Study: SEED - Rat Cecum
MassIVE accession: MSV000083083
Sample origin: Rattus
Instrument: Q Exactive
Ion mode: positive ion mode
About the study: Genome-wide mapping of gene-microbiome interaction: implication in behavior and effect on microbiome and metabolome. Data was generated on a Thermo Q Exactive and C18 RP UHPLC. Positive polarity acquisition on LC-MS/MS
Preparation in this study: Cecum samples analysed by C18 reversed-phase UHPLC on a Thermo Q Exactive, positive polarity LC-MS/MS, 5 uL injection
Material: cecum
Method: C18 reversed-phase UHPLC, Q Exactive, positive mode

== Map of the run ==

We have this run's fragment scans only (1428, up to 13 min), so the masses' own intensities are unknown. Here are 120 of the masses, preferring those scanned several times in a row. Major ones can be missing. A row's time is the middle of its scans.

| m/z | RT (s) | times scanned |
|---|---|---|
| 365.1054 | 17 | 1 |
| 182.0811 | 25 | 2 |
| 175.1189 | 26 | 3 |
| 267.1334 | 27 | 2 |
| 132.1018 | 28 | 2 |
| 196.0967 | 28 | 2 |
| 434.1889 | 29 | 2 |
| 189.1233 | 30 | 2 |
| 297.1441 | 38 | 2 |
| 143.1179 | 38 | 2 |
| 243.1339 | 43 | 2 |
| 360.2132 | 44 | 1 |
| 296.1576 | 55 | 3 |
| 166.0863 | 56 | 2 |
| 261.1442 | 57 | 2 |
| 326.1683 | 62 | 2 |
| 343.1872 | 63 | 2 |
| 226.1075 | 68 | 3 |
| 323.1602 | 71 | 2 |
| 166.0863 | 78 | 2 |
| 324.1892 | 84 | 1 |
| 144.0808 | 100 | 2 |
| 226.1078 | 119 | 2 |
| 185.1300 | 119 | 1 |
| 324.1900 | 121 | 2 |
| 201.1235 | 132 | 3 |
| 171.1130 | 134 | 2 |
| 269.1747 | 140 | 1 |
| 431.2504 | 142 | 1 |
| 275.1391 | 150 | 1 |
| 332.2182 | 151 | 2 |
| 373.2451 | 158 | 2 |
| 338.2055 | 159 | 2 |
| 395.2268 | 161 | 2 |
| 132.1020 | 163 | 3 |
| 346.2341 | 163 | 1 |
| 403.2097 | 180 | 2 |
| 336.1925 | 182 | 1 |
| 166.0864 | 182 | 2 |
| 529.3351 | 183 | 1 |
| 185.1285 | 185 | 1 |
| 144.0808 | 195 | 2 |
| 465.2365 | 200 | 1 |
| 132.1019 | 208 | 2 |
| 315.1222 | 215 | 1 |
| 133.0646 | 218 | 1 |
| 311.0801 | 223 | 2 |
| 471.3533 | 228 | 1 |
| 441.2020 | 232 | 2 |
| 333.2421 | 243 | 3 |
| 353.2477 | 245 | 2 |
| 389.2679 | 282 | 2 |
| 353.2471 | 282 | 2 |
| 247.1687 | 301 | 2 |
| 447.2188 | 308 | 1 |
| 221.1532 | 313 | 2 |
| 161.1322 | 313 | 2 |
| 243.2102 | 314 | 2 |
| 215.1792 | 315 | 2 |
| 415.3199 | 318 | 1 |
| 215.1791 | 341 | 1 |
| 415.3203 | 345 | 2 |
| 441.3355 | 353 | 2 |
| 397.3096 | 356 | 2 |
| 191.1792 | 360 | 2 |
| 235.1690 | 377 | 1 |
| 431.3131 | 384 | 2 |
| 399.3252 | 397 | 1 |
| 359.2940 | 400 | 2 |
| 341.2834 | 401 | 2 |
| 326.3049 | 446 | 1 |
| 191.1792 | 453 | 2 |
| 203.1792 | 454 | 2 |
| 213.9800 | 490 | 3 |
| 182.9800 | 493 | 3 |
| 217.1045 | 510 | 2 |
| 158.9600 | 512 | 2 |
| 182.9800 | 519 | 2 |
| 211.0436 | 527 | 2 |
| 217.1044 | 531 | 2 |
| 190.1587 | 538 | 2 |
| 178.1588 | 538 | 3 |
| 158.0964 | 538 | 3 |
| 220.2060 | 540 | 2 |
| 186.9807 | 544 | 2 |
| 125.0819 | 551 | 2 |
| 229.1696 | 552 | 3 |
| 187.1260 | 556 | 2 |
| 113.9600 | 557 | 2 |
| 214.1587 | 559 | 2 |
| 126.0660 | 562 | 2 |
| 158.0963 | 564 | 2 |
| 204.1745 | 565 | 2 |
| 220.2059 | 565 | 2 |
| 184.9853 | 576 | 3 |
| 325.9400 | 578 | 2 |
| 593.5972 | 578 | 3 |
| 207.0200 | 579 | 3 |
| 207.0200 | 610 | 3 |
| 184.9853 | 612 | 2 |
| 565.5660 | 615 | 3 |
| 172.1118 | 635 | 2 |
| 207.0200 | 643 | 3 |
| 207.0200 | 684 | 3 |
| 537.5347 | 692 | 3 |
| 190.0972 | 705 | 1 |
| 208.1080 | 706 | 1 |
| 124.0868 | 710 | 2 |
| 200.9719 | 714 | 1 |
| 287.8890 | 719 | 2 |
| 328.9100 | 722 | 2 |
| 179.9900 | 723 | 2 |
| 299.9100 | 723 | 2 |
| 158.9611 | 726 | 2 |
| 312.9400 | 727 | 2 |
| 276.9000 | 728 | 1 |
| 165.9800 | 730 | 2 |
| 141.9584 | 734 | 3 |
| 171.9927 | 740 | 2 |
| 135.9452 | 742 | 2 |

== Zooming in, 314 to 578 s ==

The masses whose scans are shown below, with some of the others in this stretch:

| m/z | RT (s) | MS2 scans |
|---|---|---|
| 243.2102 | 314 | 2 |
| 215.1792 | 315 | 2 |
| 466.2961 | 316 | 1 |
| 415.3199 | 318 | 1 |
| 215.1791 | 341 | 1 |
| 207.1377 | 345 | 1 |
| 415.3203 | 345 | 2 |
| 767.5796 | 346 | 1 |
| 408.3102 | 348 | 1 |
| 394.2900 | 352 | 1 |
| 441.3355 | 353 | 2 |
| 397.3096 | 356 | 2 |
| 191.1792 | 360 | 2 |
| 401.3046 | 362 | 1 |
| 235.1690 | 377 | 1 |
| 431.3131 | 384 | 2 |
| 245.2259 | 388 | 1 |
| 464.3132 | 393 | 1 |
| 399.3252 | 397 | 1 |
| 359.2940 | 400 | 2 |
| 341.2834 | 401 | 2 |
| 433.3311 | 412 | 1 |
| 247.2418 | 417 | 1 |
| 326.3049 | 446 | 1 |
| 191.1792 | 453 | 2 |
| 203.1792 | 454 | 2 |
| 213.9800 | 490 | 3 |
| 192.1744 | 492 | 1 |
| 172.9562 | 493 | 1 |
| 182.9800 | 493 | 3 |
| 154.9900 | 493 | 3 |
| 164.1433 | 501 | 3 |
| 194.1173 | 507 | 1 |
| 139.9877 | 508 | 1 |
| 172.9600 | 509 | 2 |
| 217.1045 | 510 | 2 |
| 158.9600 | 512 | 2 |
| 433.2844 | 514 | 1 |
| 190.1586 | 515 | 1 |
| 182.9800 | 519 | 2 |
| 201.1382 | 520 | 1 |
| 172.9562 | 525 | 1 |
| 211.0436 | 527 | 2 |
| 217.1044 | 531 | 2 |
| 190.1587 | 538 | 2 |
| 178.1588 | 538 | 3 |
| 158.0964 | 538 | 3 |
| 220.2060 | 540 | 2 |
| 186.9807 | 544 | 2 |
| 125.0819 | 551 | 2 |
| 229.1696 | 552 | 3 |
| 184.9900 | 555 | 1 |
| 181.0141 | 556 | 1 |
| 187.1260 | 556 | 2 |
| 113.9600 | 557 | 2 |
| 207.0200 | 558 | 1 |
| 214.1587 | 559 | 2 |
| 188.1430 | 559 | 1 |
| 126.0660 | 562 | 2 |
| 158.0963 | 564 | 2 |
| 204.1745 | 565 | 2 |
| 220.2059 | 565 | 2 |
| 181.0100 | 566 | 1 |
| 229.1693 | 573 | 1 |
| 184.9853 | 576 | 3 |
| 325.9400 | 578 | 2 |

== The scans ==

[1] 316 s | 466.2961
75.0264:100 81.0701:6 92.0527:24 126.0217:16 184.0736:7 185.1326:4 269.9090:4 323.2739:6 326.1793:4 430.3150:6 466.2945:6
Ion formula probably C26H44NO4S+.
Peak formulas, by exact mass:
  75.0264 = C3H7S+
  81.0701 = C6H9+
  92.0527 = C3H10NS+
  126.0217 = C2H8NO3S+
  185.1326 = C14H17+
  323.2739 = C24H35+
  326.1793 = C17H28NO3S+
  466.2945 = C26H44NO4S+ precursor

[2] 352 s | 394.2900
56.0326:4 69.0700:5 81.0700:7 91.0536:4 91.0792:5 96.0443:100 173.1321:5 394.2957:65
Low-mass fragments fit 96.0443 C5H6NO+, 81.0700 C6H9+, 69.0700 C5H9+. Candidate ion formulas, none certain: C20H45NO2PS+ 0.42. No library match.

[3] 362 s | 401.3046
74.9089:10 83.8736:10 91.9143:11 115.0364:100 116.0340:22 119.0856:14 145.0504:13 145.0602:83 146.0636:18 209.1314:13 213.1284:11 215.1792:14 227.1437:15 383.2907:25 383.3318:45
Ion formula probably C26H41O3+. Much of the strong signal is not assigned to this ion.

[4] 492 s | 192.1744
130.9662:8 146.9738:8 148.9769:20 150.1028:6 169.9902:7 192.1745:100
The ion is C13H22N+. A better scan would help confirm this.

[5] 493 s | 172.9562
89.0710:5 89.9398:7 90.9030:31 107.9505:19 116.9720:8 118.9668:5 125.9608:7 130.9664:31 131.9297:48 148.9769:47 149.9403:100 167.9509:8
Likely inorganic or metal-containing ion.

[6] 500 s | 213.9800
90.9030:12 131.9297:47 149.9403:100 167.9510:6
Likely inorganic or metal-containing ion.

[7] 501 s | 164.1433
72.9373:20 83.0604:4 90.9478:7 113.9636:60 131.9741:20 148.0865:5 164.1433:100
Likely inorganic or metal-containing ion.

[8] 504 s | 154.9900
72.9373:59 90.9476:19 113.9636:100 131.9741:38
Likely inorganic or metal-containing ion.

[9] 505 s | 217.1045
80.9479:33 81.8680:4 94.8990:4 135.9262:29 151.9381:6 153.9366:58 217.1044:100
Likely inorganic or metal-containing ion.

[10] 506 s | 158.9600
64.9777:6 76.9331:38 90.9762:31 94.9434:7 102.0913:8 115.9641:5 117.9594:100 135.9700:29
Likely inorganic or metal-containing ion.

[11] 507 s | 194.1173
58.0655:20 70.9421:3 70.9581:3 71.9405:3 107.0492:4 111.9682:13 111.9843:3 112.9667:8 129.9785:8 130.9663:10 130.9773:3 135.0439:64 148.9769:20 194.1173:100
Ion C11H16NO2+, likely [M]+ of C11H16NO2; structure open.
Peak formulas, by exact mass:
  58.0655 = C3H8N+
  107.0492 = C7H7O+ (loss of C4H9NO)
  135.0439 = C8H7O2+ (loss of C3H9N)
  194.1173 = C11H16NO2+ precursor
Ranked candidates for C11H16NO2 [M]+:
  (4-carboxyphenyl)methyl-trimethylazanium, C[N+](C)(C)Cc1ccc(C(=O)O)cc1: 0.53
  not listed: 0.47

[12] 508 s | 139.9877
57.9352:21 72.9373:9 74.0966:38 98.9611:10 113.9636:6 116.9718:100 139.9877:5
Likely inorganic or metal-containing ion.

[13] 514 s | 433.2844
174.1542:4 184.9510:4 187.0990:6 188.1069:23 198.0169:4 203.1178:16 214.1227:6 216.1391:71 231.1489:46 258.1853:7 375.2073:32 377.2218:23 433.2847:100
Likely CCOc1ccc2c(c1)C(C)=CC(C)(C)N2c1cc(OCC)cc2c1NC(C)(C)C=C2C (C28H36N2O2, [M+H]+). Likely class: Quinolines and derivatives.
Peak formulas, by exact mass:
  188.1069 = C12H14NO+
  203.1178 = C12H15N2O+
  214.1227 = C14H16NO+
  216.1391 = C14H18NO+
  231.1489 = C14H19N2O+
  258.1853 = C17H24NO+
  375.2073 = C24H27N2O2+ (loss of C4H10)
  377.2218 = C24H29N2O2+ (loss of C4H8)
  433.2847 = C28H37N2O2+ precursor
Ranked candidates for C28H36N2O2 [M+H]+:
  CCOc1ccc2c(c1)C(C)=CC(C)(C)N2c1cc(OCC)cc2c1NC(C)(C)C=C2C: 0.78
  CCOc1ccc2c(c1)C(C)=CC(C)(C)N2c1c(OCC)ccc2c1C(C)=CC(C)(C)N2: 0.04
  not listed: 0.18

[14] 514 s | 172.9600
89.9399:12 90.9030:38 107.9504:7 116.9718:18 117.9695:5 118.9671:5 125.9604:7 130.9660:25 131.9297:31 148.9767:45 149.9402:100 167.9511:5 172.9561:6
Likely inorganic or metal-containing ion.

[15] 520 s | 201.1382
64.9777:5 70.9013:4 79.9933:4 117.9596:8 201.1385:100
Ion formula probably C13H17N2+. A better scan would help confirm this.

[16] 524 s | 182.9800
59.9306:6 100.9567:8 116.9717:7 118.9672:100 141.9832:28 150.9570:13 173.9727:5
Likely inorganic or metal-containing ion.

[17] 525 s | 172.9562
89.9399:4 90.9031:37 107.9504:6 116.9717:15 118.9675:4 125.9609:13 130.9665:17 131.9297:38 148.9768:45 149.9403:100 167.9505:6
Likely inorganic or metal-containing ion.

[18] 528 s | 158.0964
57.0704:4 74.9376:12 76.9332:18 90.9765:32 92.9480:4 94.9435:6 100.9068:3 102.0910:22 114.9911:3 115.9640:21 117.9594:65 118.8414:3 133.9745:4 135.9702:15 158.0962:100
Likely inorganic or metal-containing ion.

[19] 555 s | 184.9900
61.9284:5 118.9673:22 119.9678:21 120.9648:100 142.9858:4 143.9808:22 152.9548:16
Likely inorganic or metal-containing ion.

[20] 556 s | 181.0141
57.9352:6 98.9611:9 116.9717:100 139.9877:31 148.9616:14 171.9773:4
Likely inorganic or metal-containing ion.

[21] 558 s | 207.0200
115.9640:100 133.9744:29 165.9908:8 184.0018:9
Likely inorganic or metal-containing ion. A better scan would help confirm this.

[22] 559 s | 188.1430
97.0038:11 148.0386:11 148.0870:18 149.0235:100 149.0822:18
Ion formula probably C13H18N+. A better scan would help confirm this. Much of the strong signal is not assigned to this ion.

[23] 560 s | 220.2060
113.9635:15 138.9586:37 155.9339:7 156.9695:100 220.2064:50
Likely inorganic or metal-containing ion.

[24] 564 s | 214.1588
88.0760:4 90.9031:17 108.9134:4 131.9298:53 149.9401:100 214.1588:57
Likely inorganic or metal-containing ion.

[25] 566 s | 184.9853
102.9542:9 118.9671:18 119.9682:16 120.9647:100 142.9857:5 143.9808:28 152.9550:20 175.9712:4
Likely inorganic or metal-containing ion.

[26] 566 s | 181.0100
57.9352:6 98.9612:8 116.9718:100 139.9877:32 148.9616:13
Likely inorganic or metal-containing ion.

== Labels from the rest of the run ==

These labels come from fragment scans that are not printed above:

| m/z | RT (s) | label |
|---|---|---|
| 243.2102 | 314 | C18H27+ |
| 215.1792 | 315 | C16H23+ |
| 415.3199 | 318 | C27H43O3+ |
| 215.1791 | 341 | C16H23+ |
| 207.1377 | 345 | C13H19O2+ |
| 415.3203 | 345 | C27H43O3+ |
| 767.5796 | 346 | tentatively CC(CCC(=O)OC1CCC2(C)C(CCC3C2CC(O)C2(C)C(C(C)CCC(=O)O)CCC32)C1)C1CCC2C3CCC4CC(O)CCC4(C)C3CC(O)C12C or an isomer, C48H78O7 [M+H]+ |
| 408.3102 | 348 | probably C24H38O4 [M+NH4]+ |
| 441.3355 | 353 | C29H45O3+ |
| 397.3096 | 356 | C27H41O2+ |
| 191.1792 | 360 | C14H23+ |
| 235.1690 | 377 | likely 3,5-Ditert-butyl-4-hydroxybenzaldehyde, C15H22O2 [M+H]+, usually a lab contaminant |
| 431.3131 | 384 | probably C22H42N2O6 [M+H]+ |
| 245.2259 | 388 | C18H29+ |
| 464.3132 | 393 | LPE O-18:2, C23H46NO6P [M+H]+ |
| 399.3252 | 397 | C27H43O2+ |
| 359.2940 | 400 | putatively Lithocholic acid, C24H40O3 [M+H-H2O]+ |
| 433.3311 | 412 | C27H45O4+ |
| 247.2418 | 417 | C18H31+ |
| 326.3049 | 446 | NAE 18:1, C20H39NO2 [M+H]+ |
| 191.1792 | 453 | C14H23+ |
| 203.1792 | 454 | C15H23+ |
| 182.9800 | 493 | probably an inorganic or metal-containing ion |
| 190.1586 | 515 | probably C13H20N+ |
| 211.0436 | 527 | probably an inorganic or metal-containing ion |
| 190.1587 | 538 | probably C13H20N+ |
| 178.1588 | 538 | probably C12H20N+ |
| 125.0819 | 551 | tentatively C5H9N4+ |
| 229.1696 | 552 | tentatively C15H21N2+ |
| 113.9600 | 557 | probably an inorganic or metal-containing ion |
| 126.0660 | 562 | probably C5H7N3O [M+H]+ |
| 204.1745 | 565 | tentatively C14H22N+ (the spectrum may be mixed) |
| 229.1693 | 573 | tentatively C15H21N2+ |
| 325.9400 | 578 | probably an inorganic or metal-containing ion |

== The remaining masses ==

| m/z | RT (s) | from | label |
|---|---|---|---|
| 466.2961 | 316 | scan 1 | tentatively C26H44NO4S+ |
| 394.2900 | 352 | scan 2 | unknown |
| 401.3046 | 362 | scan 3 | tentatively C26H41O3+ (the spectrum may be mixed) |
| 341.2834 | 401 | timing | probably [M+H-2H2O]+ of the molecule that gives 359.2940 (putatively Lithocholic acid) |
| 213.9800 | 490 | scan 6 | probably an inorganic or metal-containing ion |
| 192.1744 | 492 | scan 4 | probably C13H22N+ |
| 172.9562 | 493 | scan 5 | probably an inorganic or metal-containing ion |
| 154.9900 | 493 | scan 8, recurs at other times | probably an inorganic or metal-containing ion (perhaps background, or a peak's tail) |
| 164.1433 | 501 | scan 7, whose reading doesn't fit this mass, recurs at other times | unknown (perhaps background, or a peak's tail) |
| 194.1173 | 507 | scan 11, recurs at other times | probably C11H16NO2 [M]+ (perhaps background, or a peak's tail) |
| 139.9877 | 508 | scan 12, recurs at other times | probably an inorganic or metal-containing ion (perhaps background, or a peak's tail) |
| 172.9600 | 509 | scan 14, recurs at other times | probably an inorganic or metal-containing ion (perhaps background, or a peak's tail) |
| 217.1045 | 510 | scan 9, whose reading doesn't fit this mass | unknown |
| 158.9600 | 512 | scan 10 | probably an inorganic or metal-containing ion |
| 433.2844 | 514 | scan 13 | likely CCOc1ccc2c(c1)C(C)=CC(C)(C)N2c1cc(OCC)cc2c1NC(C)(C)C=C2C, C28H36N2O2 [M+H]+, usually a lab contaminant |
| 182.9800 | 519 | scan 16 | probably an inorganic or metal-containing ion |
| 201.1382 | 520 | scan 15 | tentatively C13H17N2+ |
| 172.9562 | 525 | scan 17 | probably an inorganic or metal-containing ion |
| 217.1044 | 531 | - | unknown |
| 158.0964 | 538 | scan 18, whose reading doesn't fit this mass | unknown |
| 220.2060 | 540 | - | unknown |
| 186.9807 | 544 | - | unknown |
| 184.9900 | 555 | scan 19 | probably an inorganic or metal-containing ion |
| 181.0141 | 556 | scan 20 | probably an inorganic or metal-containing ion |
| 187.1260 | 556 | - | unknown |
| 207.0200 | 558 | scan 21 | probably an inorganic or metal-containing ion |
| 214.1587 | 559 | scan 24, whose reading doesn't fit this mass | unknown |
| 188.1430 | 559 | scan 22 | tentatively C13H18N+ (the spectrum may be mixed) |
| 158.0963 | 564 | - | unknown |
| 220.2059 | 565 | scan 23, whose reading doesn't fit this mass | unknown |
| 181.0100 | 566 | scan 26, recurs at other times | probably an inorganic or metal-containing ion (perhaps background, or a peak's tail) |
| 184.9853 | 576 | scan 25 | probably an inorganic or metal-containing ion |

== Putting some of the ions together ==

- At 400 s, 2 masses probably come from one molecule, putatively Lithocholic acid (C24H40O3): 359.2940 [M+H-H2O]+ and 341.2834 [M+H-2H2O]+.